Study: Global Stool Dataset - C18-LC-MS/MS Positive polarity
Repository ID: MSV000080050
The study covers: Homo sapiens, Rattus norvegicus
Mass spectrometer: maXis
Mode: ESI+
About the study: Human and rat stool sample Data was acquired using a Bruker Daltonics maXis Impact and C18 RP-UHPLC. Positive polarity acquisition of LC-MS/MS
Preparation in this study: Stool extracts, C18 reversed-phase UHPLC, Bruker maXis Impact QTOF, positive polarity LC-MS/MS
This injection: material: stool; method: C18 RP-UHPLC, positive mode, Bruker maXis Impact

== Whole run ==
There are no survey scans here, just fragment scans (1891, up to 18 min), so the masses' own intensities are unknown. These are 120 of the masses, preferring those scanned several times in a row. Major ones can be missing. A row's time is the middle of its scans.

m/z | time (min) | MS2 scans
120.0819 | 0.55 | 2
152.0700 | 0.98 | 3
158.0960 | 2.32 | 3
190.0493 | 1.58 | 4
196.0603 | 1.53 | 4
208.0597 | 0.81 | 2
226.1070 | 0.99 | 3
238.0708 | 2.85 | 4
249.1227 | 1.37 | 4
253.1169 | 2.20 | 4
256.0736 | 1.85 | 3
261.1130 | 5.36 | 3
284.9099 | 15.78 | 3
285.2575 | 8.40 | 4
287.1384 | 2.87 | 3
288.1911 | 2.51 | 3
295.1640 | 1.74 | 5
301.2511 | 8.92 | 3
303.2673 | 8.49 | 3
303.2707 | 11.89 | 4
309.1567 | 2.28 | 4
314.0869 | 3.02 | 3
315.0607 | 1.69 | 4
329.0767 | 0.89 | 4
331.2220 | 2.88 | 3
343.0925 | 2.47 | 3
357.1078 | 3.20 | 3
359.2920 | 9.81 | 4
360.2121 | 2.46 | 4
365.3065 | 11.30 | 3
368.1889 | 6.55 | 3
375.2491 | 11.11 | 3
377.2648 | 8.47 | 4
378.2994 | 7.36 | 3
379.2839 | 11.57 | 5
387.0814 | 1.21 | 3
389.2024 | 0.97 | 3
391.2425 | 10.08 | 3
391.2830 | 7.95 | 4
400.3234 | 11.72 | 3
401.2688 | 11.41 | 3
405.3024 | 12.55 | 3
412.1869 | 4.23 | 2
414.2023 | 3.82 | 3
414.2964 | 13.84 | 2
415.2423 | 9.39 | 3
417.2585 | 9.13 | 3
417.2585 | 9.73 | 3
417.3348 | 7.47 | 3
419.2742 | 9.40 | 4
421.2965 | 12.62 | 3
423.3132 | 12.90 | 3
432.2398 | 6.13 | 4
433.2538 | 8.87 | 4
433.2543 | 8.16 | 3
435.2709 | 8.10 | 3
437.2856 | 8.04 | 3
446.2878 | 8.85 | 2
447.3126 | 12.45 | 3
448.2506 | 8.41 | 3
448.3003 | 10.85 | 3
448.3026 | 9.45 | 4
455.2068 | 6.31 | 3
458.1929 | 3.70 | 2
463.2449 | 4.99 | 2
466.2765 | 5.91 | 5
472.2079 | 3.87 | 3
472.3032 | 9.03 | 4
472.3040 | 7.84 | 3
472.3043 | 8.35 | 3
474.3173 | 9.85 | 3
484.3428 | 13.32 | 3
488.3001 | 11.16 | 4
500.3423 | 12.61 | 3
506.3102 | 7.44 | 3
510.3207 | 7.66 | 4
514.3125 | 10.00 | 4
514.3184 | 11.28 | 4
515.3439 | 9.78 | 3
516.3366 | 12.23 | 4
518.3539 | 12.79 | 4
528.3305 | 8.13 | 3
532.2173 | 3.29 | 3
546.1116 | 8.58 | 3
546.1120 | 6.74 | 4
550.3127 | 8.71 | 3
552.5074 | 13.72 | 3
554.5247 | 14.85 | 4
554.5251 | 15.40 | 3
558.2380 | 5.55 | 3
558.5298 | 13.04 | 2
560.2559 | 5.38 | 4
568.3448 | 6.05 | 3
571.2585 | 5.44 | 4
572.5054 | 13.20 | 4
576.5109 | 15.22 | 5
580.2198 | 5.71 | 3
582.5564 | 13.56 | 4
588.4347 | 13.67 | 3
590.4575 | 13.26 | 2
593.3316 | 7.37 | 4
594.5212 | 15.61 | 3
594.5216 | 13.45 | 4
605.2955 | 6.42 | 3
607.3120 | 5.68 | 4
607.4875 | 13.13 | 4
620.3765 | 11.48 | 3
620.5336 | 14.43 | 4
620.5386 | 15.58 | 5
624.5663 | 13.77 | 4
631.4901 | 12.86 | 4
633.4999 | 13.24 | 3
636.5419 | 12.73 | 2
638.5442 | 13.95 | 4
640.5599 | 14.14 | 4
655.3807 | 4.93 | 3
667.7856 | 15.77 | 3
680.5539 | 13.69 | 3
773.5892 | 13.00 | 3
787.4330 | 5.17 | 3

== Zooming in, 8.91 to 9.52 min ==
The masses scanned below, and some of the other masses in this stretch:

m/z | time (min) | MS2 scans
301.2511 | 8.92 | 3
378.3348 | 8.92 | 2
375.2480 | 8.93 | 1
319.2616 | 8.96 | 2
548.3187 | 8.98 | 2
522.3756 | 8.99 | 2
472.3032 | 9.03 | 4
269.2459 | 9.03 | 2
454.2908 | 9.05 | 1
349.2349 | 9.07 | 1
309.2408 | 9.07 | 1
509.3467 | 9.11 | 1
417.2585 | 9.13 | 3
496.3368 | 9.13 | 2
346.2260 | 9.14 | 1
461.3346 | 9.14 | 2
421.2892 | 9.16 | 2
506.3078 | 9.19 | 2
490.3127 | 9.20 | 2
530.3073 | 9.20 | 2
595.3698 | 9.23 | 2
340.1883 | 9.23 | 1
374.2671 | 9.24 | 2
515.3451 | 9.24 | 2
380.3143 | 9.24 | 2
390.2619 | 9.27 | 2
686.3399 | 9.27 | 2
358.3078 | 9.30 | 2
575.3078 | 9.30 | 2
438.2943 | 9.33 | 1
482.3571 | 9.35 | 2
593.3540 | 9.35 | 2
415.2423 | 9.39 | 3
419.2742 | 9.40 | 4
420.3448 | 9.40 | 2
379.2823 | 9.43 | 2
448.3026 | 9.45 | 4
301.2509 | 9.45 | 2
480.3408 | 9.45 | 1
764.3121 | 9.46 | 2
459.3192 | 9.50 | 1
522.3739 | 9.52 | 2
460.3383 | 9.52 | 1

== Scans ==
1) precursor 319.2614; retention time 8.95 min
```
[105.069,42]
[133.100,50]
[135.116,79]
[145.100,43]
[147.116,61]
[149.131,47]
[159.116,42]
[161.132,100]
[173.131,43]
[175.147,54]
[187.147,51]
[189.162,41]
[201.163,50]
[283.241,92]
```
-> Tentatively 3alpha-hydroxy-5alpha-pregnan-20-one, CC(=O)C1CCC2C3CCC4CC(O)CCC4(C)C3CCC12C or a related isomer (C21H34O2, [M+H]+). Class: Steroids and steroid derivatives.
Ranked candidates for C21H34O2 [M+H]+: 0.32 3alpha-hydroxy-5alpha-pregnan-20-one, CC(=O)C1CCC2C3CCC4CC(O)CCC4(C)C3CCC12C; 0.06 CC(=O)C1CCC2C3CCC4CC(C)(O)CCC4C3CCC12C; 0.04 CC(=O)C1CCC2C3CCC4(C)CC(O)CCC4C3CCC12C; 0.03 CC=C1CCC2C3CCC4CC(O)CCC4(C)C3C(O)CC12C; 0.55 something else
Fragment ions: 283.241 C21H31+ loss of 2 H2O; 201.163 C15H21+; 189.162 C14H21+; 187.147 C14H19+; 175.147 C13H19+; 173.131 C13H17+; 161.132 C12H17+; 159.116 C12H15+; 149.131 C11H17+; 147.116 C11H15+; 145.100 C11H13+; 135.116 C10H15+; 133.100 C10H13+; 105.069 C8H9+

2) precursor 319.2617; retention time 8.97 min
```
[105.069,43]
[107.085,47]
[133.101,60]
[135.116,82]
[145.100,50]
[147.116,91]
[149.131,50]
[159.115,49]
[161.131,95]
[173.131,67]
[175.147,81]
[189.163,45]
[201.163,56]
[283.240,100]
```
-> Tentatively 3alpha-hydroxy-5alpha-pregnan-20-one, CC(=O)C1CCC2C3CCC4CC(O)CCC4(C)C3CCC12C or a related isomer (C21H34O2, [M+H]+). Class: Steroids and steroid derivatives.
Ranked candidates for C21H34O2 [M+H]+: 0.32 3alpha-hydroxy-5alpha-pregnan-20-one, CC(=O)C1CCC2C3CCC4CC(O)CCC4(C)C3CCC12C; 0.06 CC(=O)C1CCC2C3CCC4CC(C)(O)CCC4C3CCC12C; 0.04 CC(=O)C1CCC2C3CCC4(C)CC(O)CCC4C3CCC12C; 0.03 CC=C1CCC2C3CCC4CC(O)CCC4(C)C3C(O)CC12C; 0.55 something else
Fragment ions: 283.240 C21H31+ loss of 2 H2O; 201.163 C15H21+; 189.163 C14H21+; 175.147 C13H19+; 173.131 C13H17+; 161.131 C12H17+; 149.131 C11H17+; 147.116 C11H15+; 145.100 C11H13+; 135.116 C10H15+; 133.101 C10H13+; 107.085 C8H11+; 105.069 C8H9+

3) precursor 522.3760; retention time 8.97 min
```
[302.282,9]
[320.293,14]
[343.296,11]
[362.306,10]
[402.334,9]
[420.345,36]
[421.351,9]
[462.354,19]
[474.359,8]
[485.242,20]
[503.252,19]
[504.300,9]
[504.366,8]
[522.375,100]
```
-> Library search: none. No formula scored well. Losses from the precursor: H2O to 504.366, C2H4O2 to 462.354.

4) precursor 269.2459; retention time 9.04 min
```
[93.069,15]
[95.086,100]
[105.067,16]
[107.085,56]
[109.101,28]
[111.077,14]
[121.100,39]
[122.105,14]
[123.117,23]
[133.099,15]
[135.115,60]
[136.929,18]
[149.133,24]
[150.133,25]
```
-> The ion is C17H33O2+.
Fragment ions: 123.117 C9H15+; 121.100 C9H13+; 109.101 C8H13+; 107.085 C8H11+; 95.086 C7H11+; 93.069 C7H9+

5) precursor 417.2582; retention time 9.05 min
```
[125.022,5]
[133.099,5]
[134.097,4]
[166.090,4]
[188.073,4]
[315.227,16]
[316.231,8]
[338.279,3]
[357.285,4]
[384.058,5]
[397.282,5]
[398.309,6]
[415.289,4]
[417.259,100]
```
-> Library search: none. No formula scored well. Small ions: 134.097 C9H12N+.

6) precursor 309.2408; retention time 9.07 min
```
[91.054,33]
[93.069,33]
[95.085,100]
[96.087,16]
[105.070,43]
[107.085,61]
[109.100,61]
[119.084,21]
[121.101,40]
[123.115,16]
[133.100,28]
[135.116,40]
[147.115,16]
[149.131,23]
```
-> The ion is C19H33O3+.
Fragment ions: 149.131 C11H17+; 147.115 C11H15+; 135.116 C10H15+; 133.100 C10H13+; 123.115 C9H15+; 121.101 C9H13+; 109.100 C8H13+; 107.085 C8H11+; 105.070 C8H9+; 95.085 C7H11+; 93.069 C7H9+; 91.054 C7H7+

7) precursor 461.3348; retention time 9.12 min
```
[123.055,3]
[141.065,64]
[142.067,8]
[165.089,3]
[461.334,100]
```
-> Best ion formula, uncertain: C27H45N2O4+. A better scan would help confirm this.
Fragment ions: 461.334 C27H45N2O4+ (precursor); 165.089 C10H13O2+; 141.065 C6H9N2O2+; 123.055 C6H7N2O+

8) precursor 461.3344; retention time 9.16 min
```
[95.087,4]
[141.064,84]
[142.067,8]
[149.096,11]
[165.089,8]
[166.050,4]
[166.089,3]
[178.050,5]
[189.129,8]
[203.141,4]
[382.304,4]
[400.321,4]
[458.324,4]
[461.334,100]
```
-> Best ion formula, uncertain: C27H45N2O4+. A better scan would help confirm this.
Fragment ions: 461.334 C27H45N2O4+ (precursor); 400.321 C26H42NO2+ loss of CH3NO2; 203.141 C14H19O+; 178.050 C9H8NO3+; 166.050 C8H8NO3+; 149.096 C10H13O+; 141.064 C6H9N2O2+

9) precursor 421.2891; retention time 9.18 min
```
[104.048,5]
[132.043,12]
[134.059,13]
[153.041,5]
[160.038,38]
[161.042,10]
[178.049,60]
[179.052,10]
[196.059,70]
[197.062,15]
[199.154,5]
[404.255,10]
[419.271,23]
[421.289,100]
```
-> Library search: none. No formula scored well.

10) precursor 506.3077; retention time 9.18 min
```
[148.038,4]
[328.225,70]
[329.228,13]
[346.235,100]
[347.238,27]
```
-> Best ion formula, uncertain: C28H44NO7+.
Fragment ions: 346.235 C21H32NO3+; 328.225 C21H30NO2+; 148.038 C8H6NO2+

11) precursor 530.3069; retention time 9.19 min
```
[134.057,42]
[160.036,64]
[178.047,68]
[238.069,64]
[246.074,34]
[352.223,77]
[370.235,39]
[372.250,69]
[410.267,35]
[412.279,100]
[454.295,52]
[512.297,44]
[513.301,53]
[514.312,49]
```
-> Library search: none. Candidate ion formulas, none certain: C28H45NNaO7+, score 0.23. Losses from the precursor: H2O to 512.297.

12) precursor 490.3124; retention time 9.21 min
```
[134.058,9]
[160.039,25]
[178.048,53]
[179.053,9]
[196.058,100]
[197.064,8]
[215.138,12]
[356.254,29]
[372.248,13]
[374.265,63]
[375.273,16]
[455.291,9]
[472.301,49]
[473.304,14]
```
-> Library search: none. Candidate ion formulas, none certain: C26H45NNaO6+, score 0.33. Losses from the precursor: H2O to 472.301.

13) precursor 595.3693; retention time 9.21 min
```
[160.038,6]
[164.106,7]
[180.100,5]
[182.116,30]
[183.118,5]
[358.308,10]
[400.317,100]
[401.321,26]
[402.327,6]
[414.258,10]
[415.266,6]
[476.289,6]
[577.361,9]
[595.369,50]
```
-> C28H48FN8O5+ fits the precursor's mass; [M+H]+ of C28H47FN8O5. Structure not assigned.
Fragment ions: 595.369 C28H48FN8O5+ (precursor); 577.361 C28H46FN8O4+ loss of H2O

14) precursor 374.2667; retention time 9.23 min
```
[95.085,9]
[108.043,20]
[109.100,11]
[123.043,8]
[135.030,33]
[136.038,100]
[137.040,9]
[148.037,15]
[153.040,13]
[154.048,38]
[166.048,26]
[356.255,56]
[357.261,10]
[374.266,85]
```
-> Likely formula C23H35NO3 ([M+H]+, ion C23H36NO3+). Class: Benzene and substituted derivatives.
Ranked candidates for C23H35NO3 [M+H]+: 0.15 CCCCCC=CCC=CCCCCCCNc1cc(C(=O)O)ccc1O (in silico); 0.85 something else
Fragment ions: 374.266 C23H36NO3+ (precursor); 356.255 C23H34NO2+ loss of H2O; 136.038 C7H6NO2+; 135.030 C7H5NO2+•; 123.043 C7H7O2+; 109.100 C8H13+; 108.043 C6H6NO+; 95.085 C7H11+

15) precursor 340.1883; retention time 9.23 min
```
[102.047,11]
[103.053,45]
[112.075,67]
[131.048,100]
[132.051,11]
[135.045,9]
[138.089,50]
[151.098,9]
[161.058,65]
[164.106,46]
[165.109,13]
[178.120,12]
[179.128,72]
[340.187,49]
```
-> The ion is C21H26NO3+. Class: Benzodioxoles.
Fragment ions: 340.187 C21H26NO3+ (precursor); 164.106 C10H14NO+; 161.058 C10H9O2+; 131.048 C9H7O+; 112.075 C6H10NO+; 103.053 C8H7+

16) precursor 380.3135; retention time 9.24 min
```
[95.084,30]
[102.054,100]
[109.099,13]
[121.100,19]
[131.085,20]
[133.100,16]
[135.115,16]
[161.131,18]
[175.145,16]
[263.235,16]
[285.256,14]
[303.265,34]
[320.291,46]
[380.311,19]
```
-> Likely formula C23H41NO3 ([M+H]+, ion C23H42NO3+).
Fragment ions: 380.311 C23H42NO3+ (precursor); 303.265 C21H35O+ loss of C2H7NO2; 285.256 C21H33+; 263.235 C18H31O+; 161.131 C12H17+; 133.100 C10H13+; 131.085 C10H11+; 121.100 C9H13+; 102.054 C4H8NO2+; 95.084 C7H11+

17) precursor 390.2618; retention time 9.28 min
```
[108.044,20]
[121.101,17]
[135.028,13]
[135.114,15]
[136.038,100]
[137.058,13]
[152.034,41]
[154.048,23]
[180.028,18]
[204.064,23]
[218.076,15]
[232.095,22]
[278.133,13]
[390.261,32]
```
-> Likely formula C23H35NO4 ([M+H]+, ion C23H36NO4+). Class: Benzene and substituted derivatives.
Fragment ions: 390.261 C23H36NO4+ (precursor); 232.095 C13H14NO3+; 204.064 C11H10NO3+; 180.028 C8H6NO4+; 152.034 C7H6NO3+; 137.058 C8H9O2+; 136.038 C7H6NO2+; 121.101 C9H13+; 108.044 C6H6NO+

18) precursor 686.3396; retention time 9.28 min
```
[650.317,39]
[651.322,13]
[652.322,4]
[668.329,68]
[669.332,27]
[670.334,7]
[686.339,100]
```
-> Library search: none. Candidate ion formulas, none certain: C33H52NO14+, score 0.42; C37H49N3NaO8+, score 0.37. Losses from the precursor: H2O to 668.329, 2 H2O to 650.317.

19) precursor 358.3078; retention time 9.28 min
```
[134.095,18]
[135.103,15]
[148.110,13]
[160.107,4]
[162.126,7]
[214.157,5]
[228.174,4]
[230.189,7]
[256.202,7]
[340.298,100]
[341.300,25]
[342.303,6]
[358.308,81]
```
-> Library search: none. Candidate ion formulas, none certain: C24H40NO+, score 0.94. The first would be C24H39NO as [M+H]+. Under C24H40NO+: fragments: 340.298 C24H38N+, 230.189 C16H24N+, 228.174 C16H22N+, 214.157 C15H20N+, 148.110 C10H14N+, 134.095 C9H12N+. Losses from the precursor: H2O to 340.298.

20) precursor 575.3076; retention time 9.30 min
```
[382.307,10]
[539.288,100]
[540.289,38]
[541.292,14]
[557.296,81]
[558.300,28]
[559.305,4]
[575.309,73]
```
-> Best ion formula, uncertain: C30H49NaO7P+. Another ion of the same compound would help confirm this.
Fragment ions: 575.309 C30H49NaO7P+ (precursor); 557.296 C30H47NaO6P+ loss of H2O

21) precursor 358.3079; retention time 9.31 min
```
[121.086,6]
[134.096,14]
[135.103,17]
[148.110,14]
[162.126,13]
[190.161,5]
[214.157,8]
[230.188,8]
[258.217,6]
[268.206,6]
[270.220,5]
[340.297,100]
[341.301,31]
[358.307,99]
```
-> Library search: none. No formula scored well. Losses from the precursor: H2O to 340.297. Small ions: 134.096 C9H12N+.

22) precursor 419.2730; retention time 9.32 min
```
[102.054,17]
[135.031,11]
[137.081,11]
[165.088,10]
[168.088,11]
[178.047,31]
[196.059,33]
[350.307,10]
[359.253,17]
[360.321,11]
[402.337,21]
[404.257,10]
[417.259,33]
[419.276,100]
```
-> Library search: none. No formula scored well. Losses from the precursor: C2H4O2 to 359.253. Small ions: 102.054 C4H8NO2+.

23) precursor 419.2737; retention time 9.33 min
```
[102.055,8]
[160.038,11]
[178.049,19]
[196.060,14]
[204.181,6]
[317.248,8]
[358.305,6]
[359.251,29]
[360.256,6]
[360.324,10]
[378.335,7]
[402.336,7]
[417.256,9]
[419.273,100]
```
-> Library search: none. No formula scored well. Losses from the precursor: C2H4O2 to 359.251. Small ions: 102.055 C4H8NO2+.

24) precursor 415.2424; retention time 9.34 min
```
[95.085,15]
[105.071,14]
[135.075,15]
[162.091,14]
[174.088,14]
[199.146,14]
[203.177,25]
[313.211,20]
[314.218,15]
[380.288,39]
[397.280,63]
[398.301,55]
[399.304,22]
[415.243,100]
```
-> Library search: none. No formula scored well. Small ions: 95.085 C7H11+.

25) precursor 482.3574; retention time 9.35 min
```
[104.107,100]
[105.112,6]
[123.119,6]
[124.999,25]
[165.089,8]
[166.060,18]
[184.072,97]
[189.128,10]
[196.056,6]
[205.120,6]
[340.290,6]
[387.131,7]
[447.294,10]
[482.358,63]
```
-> Probably LPC O-16:0, C24H52NO6P, as [M+H]+.
Fragment ions: 482.358 C24H53NO6P+ (precursor); 205.120 C13H17O2+; 184.072 C5H15NO4P+; 165.089 C10H13O2+; 124.999 C2H6O4P+; 104.107 C5H14NO+

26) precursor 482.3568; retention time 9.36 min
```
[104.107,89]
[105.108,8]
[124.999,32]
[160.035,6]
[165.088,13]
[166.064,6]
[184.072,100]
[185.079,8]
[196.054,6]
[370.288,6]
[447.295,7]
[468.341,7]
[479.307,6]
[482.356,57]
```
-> Probably LPC O-16:0, C24H52NO6P, as [M+H]+.
Fragment ions: 482.356 C24H53NO6P+ (precursor); 468.341 C23H51NO6P+ loss of CH2; 184.072 C5H15NO4P+; 160.035 C2H11NO5P+; 124.999 C2H6O4P+; 104.107 C5H14NO+

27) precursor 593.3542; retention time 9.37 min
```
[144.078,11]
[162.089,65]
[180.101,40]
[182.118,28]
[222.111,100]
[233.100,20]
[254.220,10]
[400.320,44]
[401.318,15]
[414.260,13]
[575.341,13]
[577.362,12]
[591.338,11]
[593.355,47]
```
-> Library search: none. Candidate ion formulas, none certain: C33H50N2NaO6+, score 0.13. Losses from the precursor: H2O to 575.341.

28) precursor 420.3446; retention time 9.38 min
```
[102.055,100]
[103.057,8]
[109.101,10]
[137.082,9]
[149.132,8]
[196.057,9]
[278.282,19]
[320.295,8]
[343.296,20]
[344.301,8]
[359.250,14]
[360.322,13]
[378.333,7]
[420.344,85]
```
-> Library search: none. Candidate ion formulas, none certain: C26H46NO3+, score 0.46. Losses from the precursor: C2H4O2 to 360.322. Small ions: 149.132 C11H17+, 109.101 C8H13+, 102.055 C4H8NO2+.

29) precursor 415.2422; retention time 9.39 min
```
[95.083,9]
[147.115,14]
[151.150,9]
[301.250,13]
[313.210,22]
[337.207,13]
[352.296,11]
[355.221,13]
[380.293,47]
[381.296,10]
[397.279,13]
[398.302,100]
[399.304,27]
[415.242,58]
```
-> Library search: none. No formula scored well. Losses from the precursor: C2H4O2 to 355.221.

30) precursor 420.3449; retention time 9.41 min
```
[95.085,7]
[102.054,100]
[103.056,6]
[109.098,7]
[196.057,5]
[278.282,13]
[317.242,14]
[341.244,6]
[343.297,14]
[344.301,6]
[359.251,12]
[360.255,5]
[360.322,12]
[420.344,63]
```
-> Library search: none. Candidate ion formulas, none certain: C26H46NO3+, score 0.68. The first would be C26H45NO3 as [M+H]+. Under C26H46NO3+: fragments: 360.322 C24H42NO+, 343.297 C24H39O+, 278.282 C19H36N+, 102.054 C4H8NO2+, 95.085 C7H11+. Losses from the precursor: C2H4O2 to 360.322.

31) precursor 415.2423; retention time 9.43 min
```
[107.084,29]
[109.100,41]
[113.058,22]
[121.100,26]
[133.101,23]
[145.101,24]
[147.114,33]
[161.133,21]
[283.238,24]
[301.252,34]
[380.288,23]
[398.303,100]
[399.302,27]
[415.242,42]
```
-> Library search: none. No formula scored well. Small ions: 161.133 C12H17+, 145.101 C11H13+, 133.101 C10H13+, 121.100 C9H13+, 109.100 C8H13+.

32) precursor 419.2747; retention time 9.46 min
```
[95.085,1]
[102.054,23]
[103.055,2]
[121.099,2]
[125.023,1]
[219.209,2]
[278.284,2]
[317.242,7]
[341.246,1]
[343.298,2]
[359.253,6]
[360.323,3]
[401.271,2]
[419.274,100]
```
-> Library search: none. Candidate ion formulas, none certain: C20H39N2O7+, score 0.11. Losses from the precursor: C2H4O2 to 359.253. Small ions: 125.023 C6H5O3+, 102.054 C4H8NO2+, 95.085 C7H11+.

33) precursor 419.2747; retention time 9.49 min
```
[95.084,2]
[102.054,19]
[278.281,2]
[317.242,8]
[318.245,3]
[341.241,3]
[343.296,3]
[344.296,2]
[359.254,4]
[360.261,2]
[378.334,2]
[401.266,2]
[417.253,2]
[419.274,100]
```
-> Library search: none. Candidate ion formulas, none certain: C20H39N2O7+, score 0.35. Losses from the precursor: C2H4O2 to 359.254. Small ions: 102.054 C4H8NO2+.

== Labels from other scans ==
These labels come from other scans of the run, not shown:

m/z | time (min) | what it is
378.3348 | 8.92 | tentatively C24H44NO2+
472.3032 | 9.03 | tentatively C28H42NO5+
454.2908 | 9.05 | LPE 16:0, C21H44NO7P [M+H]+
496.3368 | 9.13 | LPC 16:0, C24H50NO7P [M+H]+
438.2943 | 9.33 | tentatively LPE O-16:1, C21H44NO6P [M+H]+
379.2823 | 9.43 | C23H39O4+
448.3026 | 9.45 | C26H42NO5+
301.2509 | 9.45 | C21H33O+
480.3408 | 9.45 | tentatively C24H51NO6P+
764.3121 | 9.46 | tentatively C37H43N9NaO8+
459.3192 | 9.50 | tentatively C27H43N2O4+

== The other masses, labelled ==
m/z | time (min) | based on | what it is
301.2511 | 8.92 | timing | probably [M+H-H2O]+ of the molecule that gives 319.2616 (tentatively 3alpha-hydroxy-5alpha-pregnan-20-one or an isomer)
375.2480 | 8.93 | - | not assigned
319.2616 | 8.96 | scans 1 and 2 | tentatively 3alpha-hydroxy-5alpha-pregnan-20-one or an isomer, C21H34O2 [M+H]+
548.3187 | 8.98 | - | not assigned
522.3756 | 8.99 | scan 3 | not assigned
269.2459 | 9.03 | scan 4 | C17H33O2+
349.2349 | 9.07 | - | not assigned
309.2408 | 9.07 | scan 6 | C19H33O3+
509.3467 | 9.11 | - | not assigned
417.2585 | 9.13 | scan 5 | not assigned
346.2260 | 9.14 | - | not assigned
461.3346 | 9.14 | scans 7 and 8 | tentatively C27H45N2O4+
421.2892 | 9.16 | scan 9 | not assigned
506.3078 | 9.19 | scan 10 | tentatively C28H44NO7+
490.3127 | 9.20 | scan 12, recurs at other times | not assigned (perhaps background, or a peak's tail)
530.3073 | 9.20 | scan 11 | not assigned
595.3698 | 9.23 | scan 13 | probably C28H47FN8O5 [M+H]+
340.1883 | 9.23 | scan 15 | C21H26NO3+
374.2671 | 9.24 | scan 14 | probably C23H35NO3 [M+H]+
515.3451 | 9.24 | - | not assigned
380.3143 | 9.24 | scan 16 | probably C23H41NO3 [M+H]+
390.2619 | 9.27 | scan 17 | probably C23H35NO4 [M+H]+
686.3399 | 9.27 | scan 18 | not assigned
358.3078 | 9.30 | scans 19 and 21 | not assigned
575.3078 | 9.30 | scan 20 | tentatively C30H49NaO7P+
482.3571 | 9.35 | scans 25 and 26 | likely LPC O-16:0, C24H52NO6P [M+H]+
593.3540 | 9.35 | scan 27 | not assigned
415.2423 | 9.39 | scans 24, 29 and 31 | not assigned
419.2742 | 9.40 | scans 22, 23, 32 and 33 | not assigned
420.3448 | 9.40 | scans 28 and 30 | not assigned
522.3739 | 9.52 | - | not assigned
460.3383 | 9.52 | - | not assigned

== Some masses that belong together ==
- At 8.96 min, 2 masses probably come from one molecule, tentatively 3alpha-hydroxy-5alpha-pregnan-20-one or an isomer (C21H34O2): 319.2616 [M+H]+ and 301.2511 [M+H-H2O]+.